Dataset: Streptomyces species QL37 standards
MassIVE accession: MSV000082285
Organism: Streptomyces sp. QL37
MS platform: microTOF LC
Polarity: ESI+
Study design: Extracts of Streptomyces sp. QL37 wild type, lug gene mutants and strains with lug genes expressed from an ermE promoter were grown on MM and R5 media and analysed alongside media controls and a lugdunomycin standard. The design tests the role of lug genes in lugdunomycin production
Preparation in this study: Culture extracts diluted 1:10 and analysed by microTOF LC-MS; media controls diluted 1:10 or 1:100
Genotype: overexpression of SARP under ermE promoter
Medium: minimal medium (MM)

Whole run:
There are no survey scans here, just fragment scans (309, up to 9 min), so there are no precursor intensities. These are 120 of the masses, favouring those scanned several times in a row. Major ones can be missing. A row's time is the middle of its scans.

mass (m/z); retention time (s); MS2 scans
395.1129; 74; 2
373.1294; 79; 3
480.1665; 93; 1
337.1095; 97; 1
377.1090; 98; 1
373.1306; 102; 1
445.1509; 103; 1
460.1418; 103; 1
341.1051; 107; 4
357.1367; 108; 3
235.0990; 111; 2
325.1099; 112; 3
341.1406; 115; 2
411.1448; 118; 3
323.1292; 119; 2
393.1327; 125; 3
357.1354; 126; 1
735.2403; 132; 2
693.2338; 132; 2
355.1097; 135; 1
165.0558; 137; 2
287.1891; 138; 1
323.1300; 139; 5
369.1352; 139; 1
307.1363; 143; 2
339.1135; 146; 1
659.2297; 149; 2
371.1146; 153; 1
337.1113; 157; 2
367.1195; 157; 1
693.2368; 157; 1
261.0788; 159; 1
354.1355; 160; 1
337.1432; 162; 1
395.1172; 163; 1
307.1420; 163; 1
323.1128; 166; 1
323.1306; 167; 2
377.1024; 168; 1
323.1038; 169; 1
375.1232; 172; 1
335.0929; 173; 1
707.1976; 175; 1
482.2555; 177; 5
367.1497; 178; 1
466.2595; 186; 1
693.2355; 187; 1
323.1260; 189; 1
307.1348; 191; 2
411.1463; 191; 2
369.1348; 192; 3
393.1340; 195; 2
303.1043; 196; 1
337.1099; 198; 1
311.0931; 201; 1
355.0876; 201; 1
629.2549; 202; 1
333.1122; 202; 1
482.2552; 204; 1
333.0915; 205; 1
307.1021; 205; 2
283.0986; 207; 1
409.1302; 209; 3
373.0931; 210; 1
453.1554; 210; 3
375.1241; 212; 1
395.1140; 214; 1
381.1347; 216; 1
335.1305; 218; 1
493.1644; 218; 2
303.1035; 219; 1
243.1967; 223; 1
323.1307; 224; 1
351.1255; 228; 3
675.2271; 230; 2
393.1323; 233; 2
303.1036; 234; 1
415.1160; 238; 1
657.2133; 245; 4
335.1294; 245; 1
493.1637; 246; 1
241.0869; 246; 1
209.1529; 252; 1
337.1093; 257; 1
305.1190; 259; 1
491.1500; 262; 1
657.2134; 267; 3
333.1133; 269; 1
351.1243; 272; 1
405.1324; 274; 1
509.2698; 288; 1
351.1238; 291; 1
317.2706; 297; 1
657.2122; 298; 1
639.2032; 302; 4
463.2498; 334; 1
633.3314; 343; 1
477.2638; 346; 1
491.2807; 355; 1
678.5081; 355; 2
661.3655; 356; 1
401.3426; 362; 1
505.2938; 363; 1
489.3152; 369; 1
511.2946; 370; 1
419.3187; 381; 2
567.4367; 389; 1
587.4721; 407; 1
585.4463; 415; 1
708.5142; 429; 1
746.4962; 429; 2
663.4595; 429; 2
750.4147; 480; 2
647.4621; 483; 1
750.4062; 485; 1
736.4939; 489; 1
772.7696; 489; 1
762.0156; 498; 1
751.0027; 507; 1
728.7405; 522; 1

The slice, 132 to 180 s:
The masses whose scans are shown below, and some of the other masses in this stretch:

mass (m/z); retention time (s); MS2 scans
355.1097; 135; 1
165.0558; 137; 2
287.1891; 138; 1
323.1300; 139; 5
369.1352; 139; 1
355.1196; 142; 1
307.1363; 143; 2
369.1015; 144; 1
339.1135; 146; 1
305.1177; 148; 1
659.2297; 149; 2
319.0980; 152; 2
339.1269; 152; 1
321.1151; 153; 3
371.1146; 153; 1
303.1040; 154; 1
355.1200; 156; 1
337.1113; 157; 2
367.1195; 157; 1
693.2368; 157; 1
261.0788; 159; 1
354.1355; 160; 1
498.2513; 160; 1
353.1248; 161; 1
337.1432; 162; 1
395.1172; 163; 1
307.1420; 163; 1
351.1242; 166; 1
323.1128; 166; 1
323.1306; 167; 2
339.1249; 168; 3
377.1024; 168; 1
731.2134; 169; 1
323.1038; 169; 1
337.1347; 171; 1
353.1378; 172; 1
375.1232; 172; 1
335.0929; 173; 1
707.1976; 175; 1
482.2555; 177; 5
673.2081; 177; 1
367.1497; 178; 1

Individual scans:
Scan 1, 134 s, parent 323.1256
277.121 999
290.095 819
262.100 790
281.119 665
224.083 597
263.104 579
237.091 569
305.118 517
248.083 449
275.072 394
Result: Ion C20H19O4+, likely [M+H]+ of C20H18O4; structure open. Estimated probability 0.97.
Fragment ions: 237.091 C16H13O2+ loss of C4H6O2; 263.104 C18H15O2+ loss of C2H4O2; 275.072 C18H11O3+; 277.121 C19H17O2+ loss of CH2O2; 281.119 C18H17O3+ loss of C2H2O; 305.118 C20H17O3+ loss of H2O

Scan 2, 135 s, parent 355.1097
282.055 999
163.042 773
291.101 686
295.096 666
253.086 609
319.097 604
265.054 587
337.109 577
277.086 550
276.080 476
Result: Reads as metal adduct ion. Estimated probability 0.65.

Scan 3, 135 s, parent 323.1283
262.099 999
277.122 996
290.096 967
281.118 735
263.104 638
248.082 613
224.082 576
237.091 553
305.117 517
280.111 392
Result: Ion C20H19O4+, likely [M+H]+ of C20H18O4; structure open. Estimated probability 0.97.
Fragment ions: 237.091 C16H13O2+ loss of C4H6O2; 263.104 C18H15O2+ loss of C2H4O2; 277.122 C19H17O2+ loss of CH2O2; 281.118 C18H17O3+ loss of C2H2O; 305.117 C20H17O3+ loss of H2O

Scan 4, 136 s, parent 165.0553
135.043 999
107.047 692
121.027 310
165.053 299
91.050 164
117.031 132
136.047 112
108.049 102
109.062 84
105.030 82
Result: Composition C9H9O3+; not identified further. Estimated probability 1.00.
Fragment ions: 121.027 C7H5O2+ loss of C2H4O; 135.043 C8H7O2+ loss of CH2O; 165.053 C9H9O3+ precursor

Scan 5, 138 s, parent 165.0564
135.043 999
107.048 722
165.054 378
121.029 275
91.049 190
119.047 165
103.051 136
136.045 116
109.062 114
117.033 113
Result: Composition C9H9O3+; not identified further. Estimated probability 1.00.
Fragment ions: 107.048 C7H7O+ loss of C2H2O2; 117.033 C8H5O+ loss of CH4O2; 121.029 C7H5O2+ loss of C2H4O; 135.043 C8H7O2+ loss of CH2O; 165.054 C9H9O3+ precursor

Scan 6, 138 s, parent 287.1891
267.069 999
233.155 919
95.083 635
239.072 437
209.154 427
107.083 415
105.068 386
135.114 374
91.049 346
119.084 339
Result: Precursor loses 3 H2O to 233.155.

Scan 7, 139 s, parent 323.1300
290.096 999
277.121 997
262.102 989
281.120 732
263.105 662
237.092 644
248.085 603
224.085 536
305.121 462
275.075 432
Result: Ion C20H19O4+, likely [M+H]+ of C20H18O4; structure open. Estimated probability 0.97.
Fragment ions: 237.092 C16H13O2+ loss of C4H6O2; 263.105 C18H15O2+ loss of C2H4O2; 277.121 C19H17O2+ loss of CH2O2; 281.120 C18H17O3+ loss of C2H2O

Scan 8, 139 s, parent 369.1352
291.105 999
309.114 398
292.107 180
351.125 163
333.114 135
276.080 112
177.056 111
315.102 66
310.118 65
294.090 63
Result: Ion C21H21O6+, likely [M+H]+ of C21H20O6; structure open. Estimated probability 0.94.
Fragment ions: 177.056 C10H9O3+ loss of C11H12O3; 309.114 C19H17O4+ loss of C2H4O2; 315.102 C21H15O3+ loss of 3 H2O; 333.114 C21H17O4+ loss of 2 H2O; 351.125 C21H19O5+ loss of H2O

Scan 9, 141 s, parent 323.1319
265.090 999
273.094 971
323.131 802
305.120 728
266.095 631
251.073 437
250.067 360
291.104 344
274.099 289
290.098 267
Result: Composition C20H19O4+; not identified further.

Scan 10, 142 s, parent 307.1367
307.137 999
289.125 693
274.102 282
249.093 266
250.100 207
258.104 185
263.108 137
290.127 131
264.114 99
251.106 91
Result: Candidate ion formulas, none certain: C20H19O3+ 0.82. Under C20H19O3+: fragments: 289.125 C20H17O2+, 263.108 C18H15O2+, 249.093 C17H13O2+. Precursor loses H2O to 289.125.

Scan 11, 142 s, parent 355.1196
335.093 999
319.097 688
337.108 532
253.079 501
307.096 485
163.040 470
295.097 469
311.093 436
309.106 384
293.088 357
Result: Composition C20H19O6+; not identified further. Estimated probability 0.95.
Fragment ions: 163.040 C9H7O3+ loss of C11H12O3; 295.097 C18H15O4+ loss of C2H4O2; 307.096 C19H15O4+ loss of CH4O2; 311.093 C18H15O5+ loss of C2H4O; 319.097 C20H15O4+ loss of 2 H2O; 337.108 C20H17O5+ loss of H2O

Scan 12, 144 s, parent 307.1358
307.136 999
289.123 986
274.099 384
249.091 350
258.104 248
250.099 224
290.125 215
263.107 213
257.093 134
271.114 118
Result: Composition C20H19O3+; not identified further. Estimated probability 0.99.
Fragment ions: 249.091 C17H13O2+ loss of C3H6O; 257.093 C19H13O+; 263.107 C18H15O2+ loss of C2H4O; 271.114 C20H15O+ loss of 2 H2O; 289.123 C20H17O2+ loss of H2O; 307.136 C20H19O3+ precursor

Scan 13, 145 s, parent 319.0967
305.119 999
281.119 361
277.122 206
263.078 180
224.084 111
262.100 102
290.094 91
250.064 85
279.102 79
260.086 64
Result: Tentative composition C20H15O4+. This scan alone may not settle the call. Some main peaks are unassigned, so the spectrum may be mixed.

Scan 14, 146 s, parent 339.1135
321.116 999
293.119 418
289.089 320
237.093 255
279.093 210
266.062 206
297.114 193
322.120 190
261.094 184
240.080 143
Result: Reads as metal adduct ion. Estimated probability 0.62.

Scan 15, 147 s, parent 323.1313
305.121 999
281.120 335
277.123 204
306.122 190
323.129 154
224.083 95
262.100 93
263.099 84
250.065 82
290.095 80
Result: Tentative composition C20H19O4+. Estimated probability 0.59.
Fragment ions: 277.123 C19H17O2+ loss of CH2O2; 281.120 C18H17O3+ loss of C2H2O; 305.121 C20H17O3+ loss of H2O; 323.129 C20H19O4+ precursor

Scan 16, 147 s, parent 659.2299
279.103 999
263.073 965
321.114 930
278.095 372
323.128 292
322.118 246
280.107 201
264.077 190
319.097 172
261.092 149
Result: Candidate ion formulas, none certain: C40H35O9+ 0.12.

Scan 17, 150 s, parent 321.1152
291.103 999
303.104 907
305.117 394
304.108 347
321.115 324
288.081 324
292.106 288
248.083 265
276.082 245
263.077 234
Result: Tentative composition C20H17O4+. Estimated probability 0.63.
Fragment ions: 303.104 C20H15O3+ loss of H2O; 321.115 C20H17O4+ precursor

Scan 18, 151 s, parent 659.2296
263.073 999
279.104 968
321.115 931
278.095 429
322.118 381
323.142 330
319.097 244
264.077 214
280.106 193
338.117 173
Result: Candidate ion formulas, none certain: C40H35O9+ 0.12.

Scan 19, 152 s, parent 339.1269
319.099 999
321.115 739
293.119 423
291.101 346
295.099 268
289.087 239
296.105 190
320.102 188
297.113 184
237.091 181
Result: Ion C20H19O5+, likely [M+H]+ of C20H18O5; structure open. Estimated probability 0.84.
Fragment ions: 237.091 C16H13O2+ loss of C4H6O3; 289.087 C19H13O3+; 293.119 C19H17O3+ loss of CH2O2; 295.099 C18H15O4+ loss of C2H4O; 297.113 C18H17O4+ loss of C2H2O; 321.115 C20H17O4+ loss of H2O

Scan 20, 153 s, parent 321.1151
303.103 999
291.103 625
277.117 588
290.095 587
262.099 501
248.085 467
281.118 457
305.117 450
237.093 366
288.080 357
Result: Tentative composition C20H17O4+. Estimated probability 0.63.
Fragment ions: 237.093 C16H13O2+ loss of C4H4O2; 303.103 C20H15O3+ loss of H2O

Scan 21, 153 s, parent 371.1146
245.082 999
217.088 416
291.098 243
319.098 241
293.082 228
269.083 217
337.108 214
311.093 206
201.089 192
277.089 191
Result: Tentative composition C20H19O7+. Estimated probability 0.79.
Fragment ions: 201.089 C13H13O2+ loss of C7H6O5; 217.088 C13H13O3+ loss of C7H6O4; 245.082 C14H13O4+ loss of C6H6O3; 269.083 C16H13O4+ loss of C4H6O3; 277.089 C18H13O3+ loss of C2H6O4; 293.082 C18H13O4+ loss of C2H6O3; 311.093 C18H15O5+ loss of C2H4O2

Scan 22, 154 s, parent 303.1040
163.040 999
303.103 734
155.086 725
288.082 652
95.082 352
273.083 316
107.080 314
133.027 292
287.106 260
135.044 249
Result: Low-mass fragments fit 107.080 C3H11N2O2+.

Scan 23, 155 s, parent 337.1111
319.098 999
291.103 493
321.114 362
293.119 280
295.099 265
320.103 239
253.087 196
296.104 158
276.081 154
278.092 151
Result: [M+H]+ of C20H16O5, probably COc1cccc2c1C(=O)c1ccc3c(c1C2=O)C(=O)CC(C)(O)C3. Estimated probability 0.83.
Fragment ions: 253.087 C16H13O3+ loss of C4H4O2; 293.119 C19H17O3+ loss of CO2; 295.099 C18H15O4+ loss of C2H2O; 319.098 C20H15O4+ loss of H2O
Chance of each structure for C20H16O5 [M+H]+: COc1cccc2c1C(=O)c1ccc3c(c1C2=O)C(=O)CC(C)(O)C3: 0.83; something else: 0.17

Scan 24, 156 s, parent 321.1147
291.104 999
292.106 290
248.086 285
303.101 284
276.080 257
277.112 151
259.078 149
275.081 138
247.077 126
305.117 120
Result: Tentative composition C20H17O4+. Estimated probability 0.63.
Fragment ions: 247.077 C17H11O2+ loss of C3H6O2; 259.078 C18H11O2+ loss of C2H6O2; 303.101 C20H15O3+ loss of H2O

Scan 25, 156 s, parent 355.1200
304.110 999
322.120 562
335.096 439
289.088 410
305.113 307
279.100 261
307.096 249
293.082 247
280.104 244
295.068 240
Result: Tentative composition C20H19O6+.

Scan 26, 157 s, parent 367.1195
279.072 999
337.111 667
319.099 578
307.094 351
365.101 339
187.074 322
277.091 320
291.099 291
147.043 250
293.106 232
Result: Composition C21H19O6+; not identified further.

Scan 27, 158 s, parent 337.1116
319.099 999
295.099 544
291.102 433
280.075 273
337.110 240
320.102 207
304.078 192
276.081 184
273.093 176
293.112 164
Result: [M+H]+ of C20H16O5, probably COc1cccc2c1C(=O)c1ccc3c(c1C2=O)C(=O)CC(C)(O)C3. Estimated probability 0.82.
Fragment ions: 273.093 C19H13O2+ loss of CH2O2 + H2O; 295.099 C18H15O4+ loss of C2H2O; 319.099 C20H15O4+ loss of H2O; 337.110 C20H17O5+ precursor
Chance of each structure for C20H16O5 [M+H]+: COc1cccc2c1C(=O)c1ccc3c(c1C2=O)C(=O)CC(C)(O)C3: 0.82; something else: 0.18

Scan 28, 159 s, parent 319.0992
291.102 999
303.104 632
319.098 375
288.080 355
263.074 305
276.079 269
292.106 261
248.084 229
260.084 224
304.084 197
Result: Composition C20H15O4+; not identified further. Estimated probability 0.96.

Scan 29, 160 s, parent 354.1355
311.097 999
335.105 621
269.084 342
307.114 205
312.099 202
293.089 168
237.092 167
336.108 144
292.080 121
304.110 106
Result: Elutes with scan 23, and the two masses fit one molecule, C20H16O5, as [M+H]+ there and [M+NH4]+ here. So this ion is probably C20H20NO5+.

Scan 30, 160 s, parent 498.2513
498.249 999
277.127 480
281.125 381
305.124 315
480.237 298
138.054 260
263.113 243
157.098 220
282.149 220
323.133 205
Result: Precursor loses H2O to 480.237.

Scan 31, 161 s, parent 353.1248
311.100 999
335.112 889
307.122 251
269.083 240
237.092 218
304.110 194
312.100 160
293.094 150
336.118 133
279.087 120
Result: Candidate ion formulas, none certain: C18H17N4O4+ 0.23. Precursor loses H2O to 335.112.

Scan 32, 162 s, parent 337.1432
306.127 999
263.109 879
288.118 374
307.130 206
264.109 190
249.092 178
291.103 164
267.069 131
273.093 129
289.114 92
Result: Candidate ion formulas, none certain: C21H21O4+ 0.45.

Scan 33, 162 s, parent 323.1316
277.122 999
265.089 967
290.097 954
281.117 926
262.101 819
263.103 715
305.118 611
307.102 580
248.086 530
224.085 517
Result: Ion C20H19O4+, likely [M+H]+ of C20H18O4; structure open. Estimated probability 0.94.
Fragment ions: 265.089 C17H13O3+ loss of C3H6O; 277.122 C19H17O2+ loss of CH2O2; 281.117 C18H17O3+ loss of C2H2O; 305.118 C20H17O3+ loss of H2O

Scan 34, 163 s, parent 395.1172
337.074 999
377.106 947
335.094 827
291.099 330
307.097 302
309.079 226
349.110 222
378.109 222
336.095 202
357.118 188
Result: Ion C22H19O7+, likely [M+H]+ of C22H18O7; structure open. Estimated probability 0.96.
Fragment ions: 307.097 C19H15O4+ loss of C3H4O3; 309.079 C18H13O5+ loss of C4H6O2; 335.094 C20H15O5+ loss of C2H4O2; 337.074 C19H13O6+ loss of C3H6O; 349.110 C21H17O5+ loss of CH2O2; 377.106 C22H17O6+ loss of H2O
Chance of each structure for C22H18O7 [M+H]+: COc1cccc2c1C(=O)c1c(cc3c(c1O)C(=O)CC(O)(CC(C)=O)C3)C2=O (in silico): 0.12; something else: 0.88

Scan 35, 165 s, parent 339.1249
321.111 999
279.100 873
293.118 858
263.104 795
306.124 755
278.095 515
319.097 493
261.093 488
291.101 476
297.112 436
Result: Composition C20H19O5+; not identified further. Estimated probability 1.00.
Fragment ions: 261.093 C18H13O2+ loss of C2H6O3; 263.104 C18H15O2+ loss of C2H4O3; 279.100 C18H15O3+ loss of C2H4O2; 293.118 C19H17O3+ loss of CH2O2; 297.112 C18H17O4+ loss of C2H2O; 321.111 C20H17O4+ loss of H2O

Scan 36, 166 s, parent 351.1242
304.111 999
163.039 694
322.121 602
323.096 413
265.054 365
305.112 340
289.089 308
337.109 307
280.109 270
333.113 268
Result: Tentative composition C21H19O5+. Estimated probability 0.82.
Fragment ions: 163.039 C9H7O3+ loss of C12H12O2; 289.089 C19H13O3+ loss of C2H6O2; 333.113 C21H17O4+ loss of H2O; 337.109 C20H17O5+ loss of CH2

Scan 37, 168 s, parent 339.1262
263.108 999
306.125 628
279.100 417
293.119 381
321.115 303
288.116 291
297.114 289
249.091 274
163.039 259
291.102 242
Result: Ion C20H19O5+, likely [M+H]+ of C20H18O5; structure open. Estimated probability 0.82.
Fragment ions: 163.039 C9H7O3+ loss of C11H12O2; 249.091 C17H13O2+ loss of C3H6O3; 263.108 C18H15O2+ loss of C2H4O3; 279.100 C18H15O3+ loss of C2H4O2; 293.119 C19H17O3+ loss of CH2O2; 297.114 C18H17O4+ loss of C2H2O; 321.115 C20H17O4+ loss of H2O

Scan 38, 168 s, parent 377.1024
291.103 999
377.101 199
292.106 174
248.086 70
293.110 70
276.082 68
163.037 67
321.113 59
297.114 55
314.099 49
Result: Ion C20H18NaO6+, likely [M+Na]+ of C20H18O6; structure open. This ion alone may not settle the call. Estimated probability 0.74.
Fragment ions: 297.114 C18H17O4+ loss of C2HNaO2; 377.101 C20H18NaO6+ precursor

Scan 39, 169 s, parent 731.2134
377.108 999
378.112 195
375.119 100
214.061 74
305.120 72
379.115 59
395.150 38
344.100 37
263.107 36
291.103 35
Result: Elutes with scan 38, and together they fit one molecule, C20H18O6, as [M+Na]+ there and [2M+Na]+ here. Without that clue: Candidate ion formulas, none certain: C42H35O12+ 0.19; C25H39N4O21+ 0.10.

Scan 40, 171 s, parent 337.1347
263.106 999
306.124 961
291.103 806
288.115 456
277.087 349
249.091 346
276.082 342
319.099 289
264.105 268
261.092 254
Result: Candidate ion formulas, none certain: C15H21N4O3S+ 0.12.

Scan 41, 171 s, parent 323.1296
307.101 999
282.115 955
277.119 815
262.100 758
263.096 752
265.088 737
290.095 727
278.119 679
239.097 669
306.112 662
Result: Tentative composition C20H19O4+. Some main peaks are unassigned, so the spectrum may be mixed.

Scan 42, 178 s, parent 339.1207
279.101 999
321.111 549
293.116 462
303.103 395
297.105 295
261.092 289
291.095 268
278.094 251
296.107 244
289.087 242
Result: Ion C20H19O5+, likely [M+H]+ of C20H18O5; structure open. This scan alone may not settle the call. Estimated probability 0.72.
Fragment ions: 261.092 C18H13O2+ loss of C2H6O3; 279.101 C18H15O3+ loss of C2H4O2; 289.087 C19H13O3+; 293.116 C19H17O3+ loss of CH2O2; 303.103 C20H15O3+ loss of 2 H2O; 321.111 C20H17O4+ loss of H2O

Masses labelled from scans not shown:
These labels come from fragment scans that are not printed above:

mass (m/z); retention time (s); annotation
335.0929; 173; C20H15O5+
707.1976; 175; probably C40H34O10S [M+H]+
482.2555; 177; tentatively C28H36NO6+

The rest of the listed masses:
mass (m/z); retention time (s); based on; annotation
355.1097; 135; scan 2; probably a metal adduct ion
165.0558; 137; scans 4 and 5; C9H9O3+
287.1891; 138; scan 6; unknown
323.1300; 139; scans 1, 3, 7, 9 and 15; probably C20H18O4 [M+H]+
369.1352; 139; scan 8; probably C21H20O6 [M+H]+
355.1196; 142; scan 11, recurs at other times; C20H19O6+ (perhaps background, or a peak's tail)
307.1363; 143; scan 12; C20H19O3+
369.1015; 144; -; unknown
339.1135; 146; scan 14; probably a metal adduct ion
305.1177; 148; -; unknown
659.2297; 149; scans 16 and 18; unknown
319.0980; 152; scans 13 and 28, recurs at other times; tentatively C20H15O4+ (the spectrum may be mixed) (perhaps background, or a peak's tail)
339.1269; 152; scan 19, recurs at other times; probably C20H18O5 [M+H]+ (perhaps background, or a peak's tail)
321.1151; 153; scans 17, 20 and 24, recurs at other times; tentatively C20H17O4+ (perhaps background, or a peak's tail)
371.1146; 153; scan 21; tentatively C20H19O7+
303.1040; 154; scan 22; unknown
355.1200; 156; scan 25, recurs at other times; tentatively C20H19O6+ (perhaps background, or a peak's tail)
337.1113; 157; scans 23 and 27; likely COc1cccc2c1C(=O)c1ccc3c(c1C2=O)C(=O)CC(C)(O)C3, C20H16O5 [M+H]+
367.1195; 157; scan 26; probably C21H19O6+
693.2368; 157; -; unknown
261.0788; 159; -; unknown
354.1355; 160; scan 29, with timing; probably [M+NH4]+ of the molecule that gives 337.1113 (C20H16O5)
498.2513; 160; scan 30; unknown
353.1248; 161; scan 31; unknown
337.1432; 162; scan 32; unknown
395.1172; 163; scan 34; probably C22H18O7 [M+H]+
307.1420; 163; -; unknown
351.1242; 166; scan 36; tentatively C21H19O5+
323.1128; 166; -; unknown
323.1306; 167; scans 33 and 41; probably C20H18O4 [M+H]+
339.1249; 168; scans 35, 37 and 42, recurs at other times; probably C20H18O5 [M+H]+ (perhaps background, or a peak's tail)
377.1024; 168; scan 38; probably C20H18O6 [M+Na]+
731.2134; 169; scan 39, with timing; probably [2M+Na]+ of the molecule that gives 377.1024 (C20H18O6)
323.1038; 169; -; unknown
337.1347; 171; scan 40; unknown
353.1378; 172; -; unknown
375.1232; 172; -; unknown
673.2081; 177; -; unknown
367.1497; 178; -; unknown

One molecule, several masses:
- At 157 s, 2 masses probably come from one molecule, likely COc1cccc2c1C(=O)c1ccc3c(c1C2=O)C(=O)CC(C)(O)C3 (C20H16O5): 337.1113 [M+H]+ and 354.1355 [M+NH4]+.
- At 168 s, 2 masses probably come from one molecule, C20H18O6: 377.1024 [M+Na]+ and 731.2134 [2M+Na]+.